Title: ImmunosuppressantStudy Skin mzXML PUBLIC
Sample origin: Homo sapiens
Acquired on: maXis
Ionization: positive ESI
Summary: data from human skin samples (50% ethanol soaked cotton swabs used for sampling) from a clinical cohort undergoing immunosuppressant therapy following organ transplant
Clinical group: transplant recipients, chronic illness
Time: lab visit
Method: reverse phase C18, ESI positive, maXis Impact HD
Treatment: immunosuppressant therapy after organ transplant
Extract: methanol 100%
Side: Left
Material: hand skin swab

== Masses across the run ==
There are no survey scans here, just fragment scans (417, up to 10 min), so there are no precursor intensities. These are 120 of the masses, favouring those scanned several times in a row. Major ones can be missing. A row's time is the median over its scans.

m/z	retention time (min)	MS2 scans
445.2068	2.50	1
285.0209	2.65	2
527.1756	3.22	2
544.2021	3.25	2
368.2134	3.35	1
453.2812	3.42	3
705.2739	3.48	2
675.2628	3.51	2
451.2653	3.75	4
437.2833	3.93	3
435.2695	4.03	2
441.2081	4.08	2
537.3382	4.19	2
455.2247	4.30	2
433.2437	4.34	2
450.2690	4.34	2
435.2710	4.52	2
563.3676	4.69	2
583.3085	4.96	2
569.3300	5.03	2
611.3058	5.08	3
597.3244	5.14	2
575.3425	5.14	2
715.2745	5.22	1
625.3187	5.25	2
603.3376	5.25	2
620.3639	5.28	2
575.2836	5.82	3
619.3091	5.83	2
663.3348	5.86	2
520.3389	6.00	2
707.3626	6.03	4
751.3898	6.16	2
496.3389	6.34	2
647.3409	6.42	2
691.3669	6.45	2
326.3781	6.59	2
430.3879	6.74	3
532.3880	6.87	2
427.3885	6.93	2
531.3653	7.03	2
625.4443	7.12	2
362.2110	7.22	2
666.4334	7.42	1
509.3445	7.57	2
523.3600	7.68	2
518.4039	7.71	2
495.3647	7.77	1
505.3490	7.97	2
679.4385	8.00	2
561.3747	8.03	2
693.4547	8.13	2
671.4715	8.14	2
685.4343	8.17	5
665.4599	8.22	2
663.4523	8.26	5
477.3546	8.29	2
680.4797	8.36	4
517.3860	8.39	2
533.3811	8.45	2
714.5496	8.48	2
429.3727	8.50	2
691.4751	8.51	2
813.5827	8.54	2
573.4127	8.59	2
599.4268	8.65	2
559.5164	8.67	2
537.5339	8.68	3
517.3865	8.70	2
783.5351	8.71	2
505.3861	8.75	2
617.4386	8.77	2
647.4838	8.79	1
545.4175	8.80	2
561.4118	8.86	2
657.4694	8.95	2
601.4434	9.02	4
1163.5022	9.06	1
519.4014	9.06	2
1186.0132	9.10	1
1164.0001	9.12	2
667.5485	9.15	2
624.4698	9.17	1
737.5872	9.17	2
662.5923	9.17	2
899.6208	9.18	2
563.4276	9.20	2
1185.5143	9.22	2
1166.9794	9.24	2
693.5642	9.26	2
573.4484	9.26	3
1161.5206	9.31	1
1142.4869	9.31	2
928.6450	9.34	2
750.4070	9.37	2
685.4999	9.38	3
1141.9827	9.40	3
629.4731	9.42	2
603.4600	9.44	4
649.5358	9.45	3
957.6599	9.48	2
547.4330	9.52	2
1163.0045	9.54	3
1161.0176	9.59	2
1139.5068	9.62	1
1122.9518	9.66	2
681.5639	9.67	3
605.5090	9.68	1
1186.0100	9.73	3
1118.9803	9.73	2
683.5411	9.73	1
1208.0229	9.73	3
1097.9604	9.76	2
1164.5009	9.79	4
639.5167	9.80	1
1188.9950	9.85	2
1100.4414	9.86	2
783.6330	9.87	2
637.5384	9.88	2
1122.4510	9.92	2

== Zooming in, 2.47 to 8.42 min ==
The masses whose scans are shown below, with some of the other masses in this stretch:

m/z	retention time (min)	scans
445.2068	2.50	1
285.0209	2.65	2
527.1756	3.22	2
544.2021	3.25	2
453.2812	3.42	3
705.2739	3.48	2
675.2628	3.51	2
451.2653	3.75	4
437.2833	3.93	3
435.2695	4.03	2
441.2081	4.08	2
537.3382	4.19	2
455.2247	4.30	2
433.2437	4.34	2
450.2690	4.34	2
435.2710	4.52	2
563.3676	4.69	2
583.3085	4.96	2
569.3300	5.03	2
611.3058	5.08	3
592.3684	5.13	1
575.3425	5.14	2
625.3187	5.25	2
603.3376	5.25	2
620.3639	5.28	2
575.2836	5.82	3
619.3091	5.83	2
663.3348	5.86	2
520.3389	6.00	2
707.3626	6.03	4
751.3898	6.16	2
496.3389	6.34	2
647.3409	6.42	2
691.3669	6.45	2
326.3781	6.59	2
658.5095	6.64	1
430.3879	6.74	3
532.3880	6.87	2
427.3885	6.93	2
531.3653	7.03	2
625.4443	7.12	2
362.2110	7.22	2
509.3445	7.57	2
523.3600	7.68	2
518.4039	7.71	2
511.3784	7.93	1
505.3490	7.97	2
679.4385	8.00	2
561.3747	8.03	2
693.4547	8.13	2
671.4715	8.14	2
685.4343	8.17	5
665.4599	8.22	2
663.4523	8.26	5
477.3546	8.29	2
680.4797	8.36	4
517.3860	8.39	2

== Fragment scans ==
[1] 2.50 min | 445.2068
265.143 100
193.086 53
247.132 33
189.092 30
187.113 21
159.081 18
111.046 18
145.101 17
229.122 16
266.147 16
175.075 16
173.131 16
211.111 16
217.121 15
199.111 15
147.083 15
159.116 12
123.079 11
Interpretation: [M+H]+ of C21H32O10; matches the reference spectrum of CC(C=CC1(O)C2(C)COC1(C)CC(OC1OC(CO)C(O)C(O)C1O)C2)=CC(=O)O. Regioisomers cannot be ruled out by MS2.
Assigned peaks: m/z 145.101 C11H13+ | m/z 159.081 C11H11O+ | m/z 175.075 C11H11O2+ | m/z 187.113 C13H15O+ | m/z 189.092 C12H13O2+ | m/z 193.086 C11H13O3+ | m/z 199.111 C14H15O+ | m/z 211.111 C15H15O+ | m/z 217.121 C14H17O2+ | m/z 229.122 C15H17O2+ | m/z 247.132 C15H19O3+ (C6H14O7 lost) | m/z 265.143 C15H21O4+ (C6H12O6 lost)

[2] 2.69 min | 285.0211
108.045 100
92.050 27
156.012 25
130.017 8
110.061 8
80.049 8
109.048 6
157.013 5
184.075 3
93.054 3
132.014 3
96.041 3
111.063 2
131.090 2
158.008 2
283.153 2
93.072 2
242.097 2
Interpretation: [M+H]+ of C10H9ClN4O2S. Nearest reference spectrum Sulfachloropyridazine, Nc1ccc(S(=O)(=O)Nc2ccc(Cl)nn2)cc1; the fit is partial, so an isomer is as likely. Compound class: Benzenoids > Benzene and substituted derivatives.
Assigned peaks: m/z 80.049 C5H6N+ | m/z 92.050 C6H6N+ (C4H4ClN3O2S lost) | m/z 108.045 C6H6NO+ (C4H4ClN3OS lost) | m/z 110.061 C6H8NO+ (C4H2ClN3OS lost) | m/z 130.017 C4H5ClN3+ (C6H5NO2S lost) | m/z 156.012 C6H6NO2S+ (C4H4ClN3 lost)

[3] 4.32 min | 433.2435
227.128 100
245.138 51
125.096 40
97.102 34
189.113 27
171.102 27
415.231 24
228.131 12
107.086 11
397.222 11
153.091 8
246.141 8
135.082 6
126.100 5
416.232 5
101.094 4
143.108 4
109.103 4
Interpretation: Ion formula probably C21H37O9+.
Assigned peaks: m/z 97.102 C7H13+ | m/z 107.086 C8H11+ | m/z 125.096 C8H13O+ | m/z 143.108 C8H15O2+ | m/z 153.091 C9H13O2+ | m/z 171.102 C9H15O3+ | m/z 189.113 C9H17O4+ | m/z 227.128 C12H19O4+ | m/z 245.138 C12H21O5+ (C9H16O4 lost) | m/z 397.222 C21H33O7+ (2 H2O lost) | m/z 415.231 C21H35O8+ (H2O lost)

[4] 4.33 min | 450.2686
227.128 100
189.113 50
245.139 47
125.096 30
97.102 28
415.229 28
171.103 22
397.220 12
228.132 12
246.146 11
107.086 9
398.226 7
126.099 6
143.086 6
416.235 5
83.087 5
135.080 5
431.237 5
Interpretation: The ion is C21H40NO9+. Likely class: Glycerolipids.
Assigned peaks: m/z 97.102 C7H13+ | m/z 107.086 C8H11+ | m/z 125.096 C8H13O+ | m/z 135.080 C9H11O+ | m/z 143.086 C11H11+ | m/z 171.103 C12H13N+• | m/z 189.113 C9H17O4+ | m/z 227.128 C12H19O4+ | m/z 245.139 C12H21O5+ | m/z 397.220 C21H33O7+ (2 H2O + NH3 lost)

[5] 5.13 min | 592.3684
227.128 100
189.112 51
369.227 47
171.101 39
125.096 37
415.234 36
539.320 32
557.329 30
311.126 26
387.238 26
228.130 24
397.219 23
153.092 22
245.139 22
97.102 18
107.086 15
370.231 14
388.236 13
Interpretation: Likely formula C29H50O11 ([M+NH4]+, ion C29H54NO11+).
Assigned peaks: m/z 97.102 C7H13+ | m/z 107.086 C8H11+ | m/z 125.096 C8H13O+ | m/z 153.092 C9H13O2+ | m/z 171.101 C9H15O3+ | m/z 189.112 C9H17O4+ | m/z 227.128 C12H19O4+ | m/z 245.139 C12H21O5+ | m/z 311.126 C19H19O4+ | m/z 369.227 C20H33O6+ | m/z 387.238 C20H35O7+ | m/z 415.234 C21H35O8+ (C8H19NO3 lost) | m/z 539.320 C29H47O9+ (2 H2O + NH3 lost) | m/z 557.329 C29H49O10+ (H2O + NH3 lost)

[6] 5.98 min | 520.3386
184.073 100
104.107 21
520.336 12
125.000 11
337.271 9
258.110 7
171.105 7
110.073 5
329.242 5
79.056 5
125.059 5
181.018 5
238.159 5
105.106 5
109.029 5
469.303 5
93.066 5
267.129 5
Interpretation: lysophosphatidylcholine; LPC 18:2; C26H50NO7P; [M+H]+.
Assigned peaks: m/z 104.107 C5H14NO+ | m/z 109.029 C6H5O2+ | m/z 125.000 C2H6O4P+ | m/z 125.059 C7H9O2+ | m/z 184.073 C5H15NO4P+ | m/z 238.159 C17H20N+ | m/z 258.110 C8H21NO6P+ | m/z 520.336 precursor

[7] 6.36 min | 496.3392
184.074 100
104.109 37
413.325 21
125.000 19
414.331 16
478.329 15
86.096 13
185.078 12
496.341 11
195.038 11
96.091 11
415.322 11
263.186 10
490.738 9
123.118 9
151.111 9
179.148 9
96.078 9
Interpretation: The ion is C24H51NO7P+. Likely class: Glycerophospholipids.
Assigned peaks: m/z 86.096 C5H12N+ | m/z 125.000 C2H6O4P+ | m/z 184.074 C5H15NO4P+ | m/z 478.329 C24H49NO6P+ (H2O lost) | m/z 496.341 precursor

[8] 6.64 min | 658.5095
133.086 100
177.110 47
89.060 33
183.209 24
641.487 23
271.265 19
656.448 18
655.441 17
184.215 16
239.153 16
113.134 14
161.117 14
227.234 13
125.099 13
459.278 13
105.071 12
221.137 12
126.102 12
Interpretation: Likely formula C33H68O11 ([M+NH4]+, ion C33H72NO11+). Likely class: Organooxygen compounds.
Structure candidates for C33H68O11 [M+NH4]+, most likely first: C13-Alcohol-10-ethoxylate, CCCCCCCCCCCCCOCCOCCOCCOCCOCCOCCOCCOCCOCCOCCO, p=0.45 | CC(C)CCCCCCCCCCOCCOCCOCCOCCOCCOCCOCCOCCOCCOCCO, p=0.11 | CCC(C)CCCCCCCCCOCCOCCOCCOCCOCCOCCOCCOCCOCCOCCO (in silico), p=0.03 | none of these, p=0.41
Assigned peaks: m/z 89.060 C4H9O2+ | m/z 105.071 C8H9+ | m/z 133.086 C6H13O3+ | m/z 161.117 C8H17O3+ | m/z 239.153 C13H21NO3+• | m/z 271.265 C17H35O2+ | m/z 459.278 C20H43O11+ (C13H29N lost) | m/z 641.487 C33H69O11+ (NH3 lost)

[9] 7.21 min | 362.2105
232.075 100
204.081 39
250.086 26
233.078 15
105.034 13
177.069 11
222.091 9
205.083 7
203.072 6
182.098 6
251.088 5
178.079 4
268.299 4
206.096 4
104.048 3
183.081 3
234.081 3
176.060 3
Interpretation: Tentative: Octocrylene (C24H27NO2, [M+H]+), CCCCC(CC)COC(=O)C(C#N)=C(c1ccccc1)c1ccccc1, or a close isomer. Belongs to Benzenoids > Benzene and substituted derivatives.
Assigned peaks: m/z 105.034 C7H5O+ | m/z 177.069 C14H9+ (C10H19NO2 lost) | m/z 204.081 C15H10N+ (C9H18O2 lost) | m/z 206.096 C15H12N+ (C9H16O2 lost) | m/z 232.075 C16H10NO+ (C8H18O lost) | m/z 250.086 C16H12NO2+ (C8H16 lost)

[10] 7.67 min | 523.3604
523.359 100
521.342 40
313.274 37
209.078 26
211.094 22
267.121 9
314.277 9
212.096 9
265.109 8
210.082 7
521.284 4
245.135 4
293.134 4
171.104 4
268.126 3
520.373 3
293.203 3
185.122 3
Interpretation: The ion is C28H52NaO7+. Likely class: Glycerolipids.
Assigned peaks: m/z 209.078 C9H14NaO4+ | m/z 211.094 C9H16NaO4+ | m/z 245.135 C10H22NaO5+ | m/z 267.121 C12H20NaO5+ | m/z 313.274 C19H37O3+ | m/z 523.359 precursor

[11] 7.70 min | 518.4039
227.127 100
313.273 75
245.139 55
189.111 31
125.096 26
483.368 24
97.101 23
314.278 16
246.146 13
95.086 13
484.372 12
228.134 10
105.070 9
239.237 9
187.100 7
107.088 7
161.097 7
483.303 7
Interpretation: Ion formula probably C28H56NO7+.
Assigned peaks: m/z 95.086 C7H11+ | m/z 97.101 C7H13+ | m/z 105.070 C8H9+ | m/z 125.096 C8H13O+ | m/z 161.097 C11H13O+ | m/z 189.111 C9H17O4+ | m/z 227.127 C12H19O4+ | m/z 239.237 C16H31O+ | m/z 245.139 C12H21O5+ | m/z 313.273 C19H37O3+ | m/z 483.368 C28H51O6+ (H2O + NH3 lost)

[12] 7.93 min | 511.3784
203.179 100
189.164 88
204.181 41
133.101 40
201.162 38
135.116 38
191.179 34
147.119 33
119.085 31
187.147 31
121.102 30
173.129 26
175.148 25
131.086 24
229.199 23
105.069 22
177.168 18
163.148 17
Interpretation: The ion is C33H51O4+. Likely class: Prenol lipids.
Assigned peaks: m/z 105.069 C8H9+ | m/z 119.085 C9H11+ | m/z 121.102 C9H13+ | m/z 131.086 C10H11+ | m/z 133.101 C10H13+ | m/z 163.148 C12H19+ | m/z 175.148 C13H19+ | m/z 187.147 C14H19+ | m/z 189.164 C14H21+ | m/z 191.179 C14H23+ | m/z 203.179 C15H23+

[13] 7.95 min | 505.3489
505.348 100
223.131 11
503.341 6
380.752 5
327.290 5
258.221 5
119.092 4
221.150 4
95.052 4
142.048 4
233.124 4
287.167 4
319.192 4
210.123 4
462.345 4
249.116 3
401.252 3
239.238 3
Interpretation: Ion formula probably C28H50NaO6+. This scan alone may not settle the call.

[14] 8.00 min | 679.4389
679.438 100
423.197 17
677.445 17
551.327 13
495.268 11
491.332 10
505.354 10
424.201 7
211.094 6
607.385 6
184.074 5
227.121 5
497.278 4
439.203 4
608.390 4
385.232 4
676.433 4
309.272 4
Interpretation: The ion is C36H64NaO10+. This ion alone may not settle the call.

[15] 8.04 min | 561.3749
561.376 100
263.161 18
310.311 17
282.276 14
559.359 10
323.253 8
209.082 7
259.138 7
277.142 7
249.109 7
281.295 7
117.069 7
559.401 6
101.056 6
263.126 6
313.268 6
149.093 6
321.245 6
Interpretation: Ion formula probably C31H54NaO7+. This scan alone may not settle the call.

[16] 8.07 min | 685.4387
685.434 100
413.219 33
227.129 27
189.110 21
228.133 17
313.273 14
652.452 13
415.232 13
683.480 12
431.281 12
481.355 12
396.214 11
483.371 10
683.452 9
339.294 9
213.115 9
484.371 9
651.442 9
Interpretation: Ion formula probably C42H63NaO4P+. This ion alone may not settle the call.

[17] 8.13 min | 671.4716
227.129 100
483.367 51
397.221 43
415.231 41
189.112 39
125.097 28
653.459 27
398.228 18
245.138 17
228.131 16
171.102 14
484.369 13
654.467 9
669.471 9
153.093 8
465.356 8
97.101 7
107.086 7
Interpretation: Ion formula probably C37H67O10+.
Assigned peaks: m/z 97.101 C7H13+ | m/z 107.086 C8H11+ | m/z 125.097 C8H13O+ | m/z 171.102 C9H15O3+ | m/z 189.112 C9H17O4+ | m/z 227.129 C12H19O4+ | m/z 245.138 C12H21O5+ | m/z 397.221 C21H33O7+ | m/z 398.228 C21H34O7+• | m/z 415.231 C21H35O8+ | m/z 465.356 C28H49O5+ | m/z 483.367 C28H51O6+ (C9H16O4 lost) | m/z 653.459 C37H65O9+ (H2O lost)

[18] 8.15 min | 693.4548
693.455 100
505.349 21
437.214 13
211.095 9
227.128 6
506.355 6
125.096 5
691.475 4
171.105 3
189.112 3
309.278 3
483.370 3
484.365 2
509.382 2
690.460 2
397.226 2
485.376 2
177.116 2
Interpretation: Ion formula probably C37H66NaO10+.
Assigned peaks: m/z 125.096 C8H13O+ | m/z 189.112 C9H17O4+ | m/z 211.095 C9H16NaO4+ | m/z 227.128 C12H19O4+ | m/z 437.214 C21H34NaO8+ | m/z 483.370 C28H51O6+ | m/z 505.349 C28H50NaO6+ (C9H16O4 lost) | m/z 693.455 precursor

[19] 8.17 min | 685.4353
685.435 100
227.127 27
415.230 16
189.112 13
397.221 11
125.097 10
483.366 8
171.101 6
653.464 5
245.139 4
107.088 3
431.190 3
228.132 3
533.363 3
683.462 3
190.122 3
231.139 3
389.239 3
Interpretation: By mass alone: 125.097 C8H13O+.

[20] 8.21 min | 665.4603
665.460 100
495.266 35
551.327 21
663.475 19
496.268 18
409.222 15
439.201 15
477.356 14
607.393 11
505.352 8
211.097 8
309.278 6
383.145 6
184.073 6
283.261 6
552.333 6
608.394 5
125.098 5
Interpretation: The ion is C36H66NaO9+. This scan alone may not settle the call.

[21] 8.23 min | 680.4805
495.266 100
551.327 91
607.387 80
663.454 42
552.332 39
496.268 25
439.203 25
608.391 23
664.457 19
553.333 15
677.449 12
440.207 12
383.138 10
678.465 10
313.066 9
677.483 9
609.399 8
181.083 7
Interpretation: [M+NH4]+ of C42H63O4P, probably Tris(2,4-di-tert-butylphenyl)phosphate, CC(C)(C)c1ccc(OP(=O)(Oc2ccc(C(C)(C)C)cc2C(C)(C)C)Oc2ccc(C(C)(C)C)cc2C(C)(C)C)c(C(C)(C)C)c1. Likely class: Organic phosphoric acids and derivatives. This scan alone may not settle the call.
Structure candidates for C42H63O4P [M+NH4]+, most likely first: Tris(2,4-di-tert-butylphenyl)phosphate, CC(C)(C)c1ccc(OP(=O)(Oc2ccc(C(C)(C)C)cc2C(C)(C)C)Oc2ccc(C(C)(C)C)cc2C(C)(C)C)c(C(C)(C)C)c1, p=0.75 | none of these, p=0.25
Assigned peaks: m/z 439.203 C26H32O4P+ | m/z 495.266 C30H40O4P+ (C12H27N lost) | m/z 551.327 C34H48O4P+ (C8H19N lost) | m/z 663.454 C42H64O4P+ (NH3 lost)

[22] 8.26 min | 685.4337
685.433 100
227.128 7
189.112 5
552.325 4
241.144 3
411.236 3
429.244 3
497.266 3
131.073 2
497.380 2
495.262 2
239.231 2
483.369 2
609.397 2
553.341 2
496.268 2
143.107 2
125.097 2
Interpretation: The ion is C42H63NaO4P+. This ion alone may not settle the call.

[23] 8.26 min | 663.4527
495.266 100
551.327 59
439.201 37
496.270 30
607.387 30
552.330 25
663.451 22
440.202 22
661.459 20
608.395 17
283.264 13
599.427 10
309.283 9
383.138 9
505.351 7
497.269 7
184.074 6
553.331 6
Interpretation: [M+H]+ of C42H63O4P, probably Tris(2,4-di-tert-butylphenyl)phosphate, CC(C)(C)c1ccc(OP(=O)(Oc2ccc(C(C)(C)C)cc2C(C)(C)C)Oc2ccc(C(C)(C)C)cc2C(C)(C)C)c(C(C)(C)C)c1.
Structure candidates for C42H63O4P [M+H]+, most likely first: Tris(2,4-di-tert-butylphenyl)phosphate, CC(C)(C)c1ccc(OP(=O)(Oc2ccc(C(C)(C)C)cc2C(C)(C)C)Oc2ccc(C(C)(C)C)cc2C(C)(C)C)c(C(C)(C)C)c1, p=0.81 | none of these, p=0.19
Assigned peaks: m/z 439.201 C26H32O4P+ | m/z 495.266 C30H40O4P+ (C12H24 lost) | m/z 551.327 C34H48O4P+ (C8H16 lost) | m/z 663.451 precursor

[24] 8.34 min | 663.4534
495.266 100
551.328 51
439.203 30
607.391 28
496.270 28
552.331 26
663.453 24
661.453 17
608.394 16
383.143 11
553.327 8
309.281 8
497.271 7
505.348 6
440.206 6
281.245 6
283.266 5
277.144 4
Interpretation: [M+H]+ of C42H63O4P, probably Tris(2,4-di-tert-butylphenyl)phosphate, CC(C)(C)c1ccc(OP(=O)(Oc2ccc(C(C)(C)C)cc2C(C)(C)C)Oc2ccc(C(C)(C)C)cc2C(C)(C)C)c(C(C)(C)C)c1. Likely class: Organic phosphoric acids and derivatives.
Structure candidates for C42H63O4P [M+H]+, most likely first: Tris(2,4-di-tert-butylphenyl)phosphate, CC(C)(C)c1ccc(OP(=O)(Oc2ccc(C(C)(C)C)cc2C(C)(C)C)Oc2ccc(C(C)(C)C)cc2C(C)(C)C)c(C(C)(C)C)c1, p=0.81 | none of these, p=0.19
Assigned peaks: m/z 383.143 C22H24O4P+ | m/z 439.203 C26H32O4P+ | m/z 495.266 C30H40O4P+ (C12H24 lost) | m/z 551.328 C34H48O4P+ (C8H16 lost) | m/z 607.391 C38H56O4P+ (C4H8 lost) | m/z 663.453 precursor

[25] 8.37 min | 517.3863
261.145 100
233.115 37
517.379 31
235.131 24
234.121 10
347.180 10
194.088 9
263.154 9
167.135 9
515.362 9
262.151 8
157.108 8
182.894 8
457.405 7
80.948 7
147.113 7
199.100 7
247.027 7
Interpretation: Likely formula C30H54O5 ([M+Na]+, ion C30H54NaO5+). This scan alone may not settle the call.
Assigned peaks: m/z 233.115 C12H18NaO3+ | m/z 235.131 C12H20NaO3+ | m/z 261.145 C14H22NaO3+

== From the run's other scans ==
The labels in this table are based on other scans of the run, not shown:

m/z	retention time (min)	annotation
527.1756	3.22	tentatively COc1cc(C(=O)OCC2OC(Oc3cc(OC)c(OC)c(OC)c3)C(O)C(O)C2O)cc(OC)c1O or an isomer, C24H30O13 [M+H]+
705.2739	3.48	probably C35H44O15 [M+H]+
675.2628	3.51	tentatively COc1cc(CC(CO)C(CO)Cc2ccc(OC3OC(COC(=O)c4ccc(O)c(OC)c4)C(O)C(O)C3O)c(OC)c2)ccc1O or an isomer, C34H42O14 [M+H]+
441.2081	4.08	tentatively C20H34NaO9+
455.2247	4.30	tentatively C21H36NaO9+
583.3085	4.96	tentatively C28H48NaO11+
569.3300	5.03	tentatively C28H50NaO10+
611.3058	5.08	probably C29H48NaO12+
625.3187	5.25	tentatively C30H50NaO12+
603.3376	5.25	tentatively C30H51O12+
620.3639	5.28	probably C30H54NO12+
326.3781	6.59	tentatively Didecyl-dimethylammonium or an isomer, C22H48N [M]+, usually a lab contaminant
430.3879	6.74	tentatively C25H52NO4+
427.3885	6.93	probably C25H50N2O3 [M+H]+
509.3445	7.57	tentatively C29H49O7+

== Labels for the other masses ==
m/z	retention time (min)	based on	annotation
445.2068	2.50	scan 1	putatively CC(C=CC1(O)C2(C)COC1(C)CC(OC1OC(CO)C(O)C(O)C1O)C2)=CC(=O)O or an isomer, C21H32O10 [M+H]+
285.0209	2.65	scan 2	tentatively Sulfachloropyridazine or an isomer, C10H9ClN4O2S [M+H]+, often an added standard
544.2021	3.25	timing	probably [M+NH4]+ of the molecule that gives 527.1756 (C24H30O13)
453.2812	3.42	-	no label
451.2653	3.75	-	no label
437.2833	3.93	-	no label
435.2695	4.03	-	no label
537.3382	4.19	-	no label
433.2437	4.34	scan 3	tentatively C21H37O9+
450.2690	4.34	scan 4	C21H40NO9+
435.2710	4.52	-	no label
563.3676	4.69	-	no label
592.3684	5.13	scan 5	probably C29H50O11 [M+NH4]+
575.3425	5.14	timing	probably [M+H]+ of the molecule that gives 592.3684 (C29H50O11)
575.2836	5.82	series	probably an ethoxylated polymer, in a series with steps of C2H4O
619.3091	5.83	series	probably an ethoxylated polymer, in a series with steps of C2H4O
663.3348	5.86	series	probably an ethoxylated polymer, in a series with steps of C2H4O
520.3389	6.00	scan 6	LPC 18:2, C26H50NO7P [M+H]+
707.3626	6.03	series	probably an ethoxylated polymer, in a series with steps of C2H4O
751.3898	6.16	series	probably an ethoxylated polymer, in a series with steps of C2H4O
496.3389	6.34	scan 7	C24H51NO7P+
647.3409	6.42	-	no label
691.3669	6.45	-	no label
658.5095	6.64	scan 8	probably C33H68O11 [M+NH4]+
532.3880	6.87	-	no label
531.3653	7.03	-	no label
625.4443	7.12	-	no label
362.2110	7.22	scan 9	tentatively Octocrylene or an isomer, C24H27NO2 [M+H]+, usually a lab contaminant
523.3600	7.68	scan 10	C28H52NaO7+
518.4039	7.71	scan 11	tentatively C28H56NO7+
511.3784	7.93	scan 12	C33H51O4+
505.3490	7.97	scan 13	tentatively C28H50NaO6+
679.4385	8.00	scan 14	probably C36H64NaO10+
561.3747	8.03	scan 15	tentatively C31H54NaO7+
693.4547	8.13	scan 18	tentatively C37H66NaO10+
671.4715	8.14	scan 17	tentatively C37H67O10+
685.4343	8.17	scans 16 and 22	tentatively C42H63NaO4P+
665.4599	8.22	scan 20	probably C36H66NaO9+
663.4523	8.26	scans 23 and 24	likely Tris(2,4-di-tert-butylphenyl)phosphate, C42H63O4P [M+H]+, usually a lab contaminant
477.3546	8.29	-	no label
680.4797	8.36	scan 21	likely Tris(2,4-di-tert-butylphenyl)phosphate, C42H63O4P [M+NH4]+, usually a lab contaminant
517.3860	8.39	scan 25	probably C30H54O5 [M+Na]+

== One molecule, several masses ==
- At 3.22 min, 2 masses probably come from one molecule, tentatively COc1cc(C(=O)OCC2OC(Oc3cc(OC)c(OC)c(OC)c3)C(O)C(O)C2O)cc(OC)c1O or an isomer (C24H30O13): 527.1756 [M+H]+ and 544.2021 [M+NH4]+.
- At 5.13 min, 2 masses probably come from one molecule, C29H50O11: 592.3684 [M+NH4]+ and 575.3425 [M+H]+.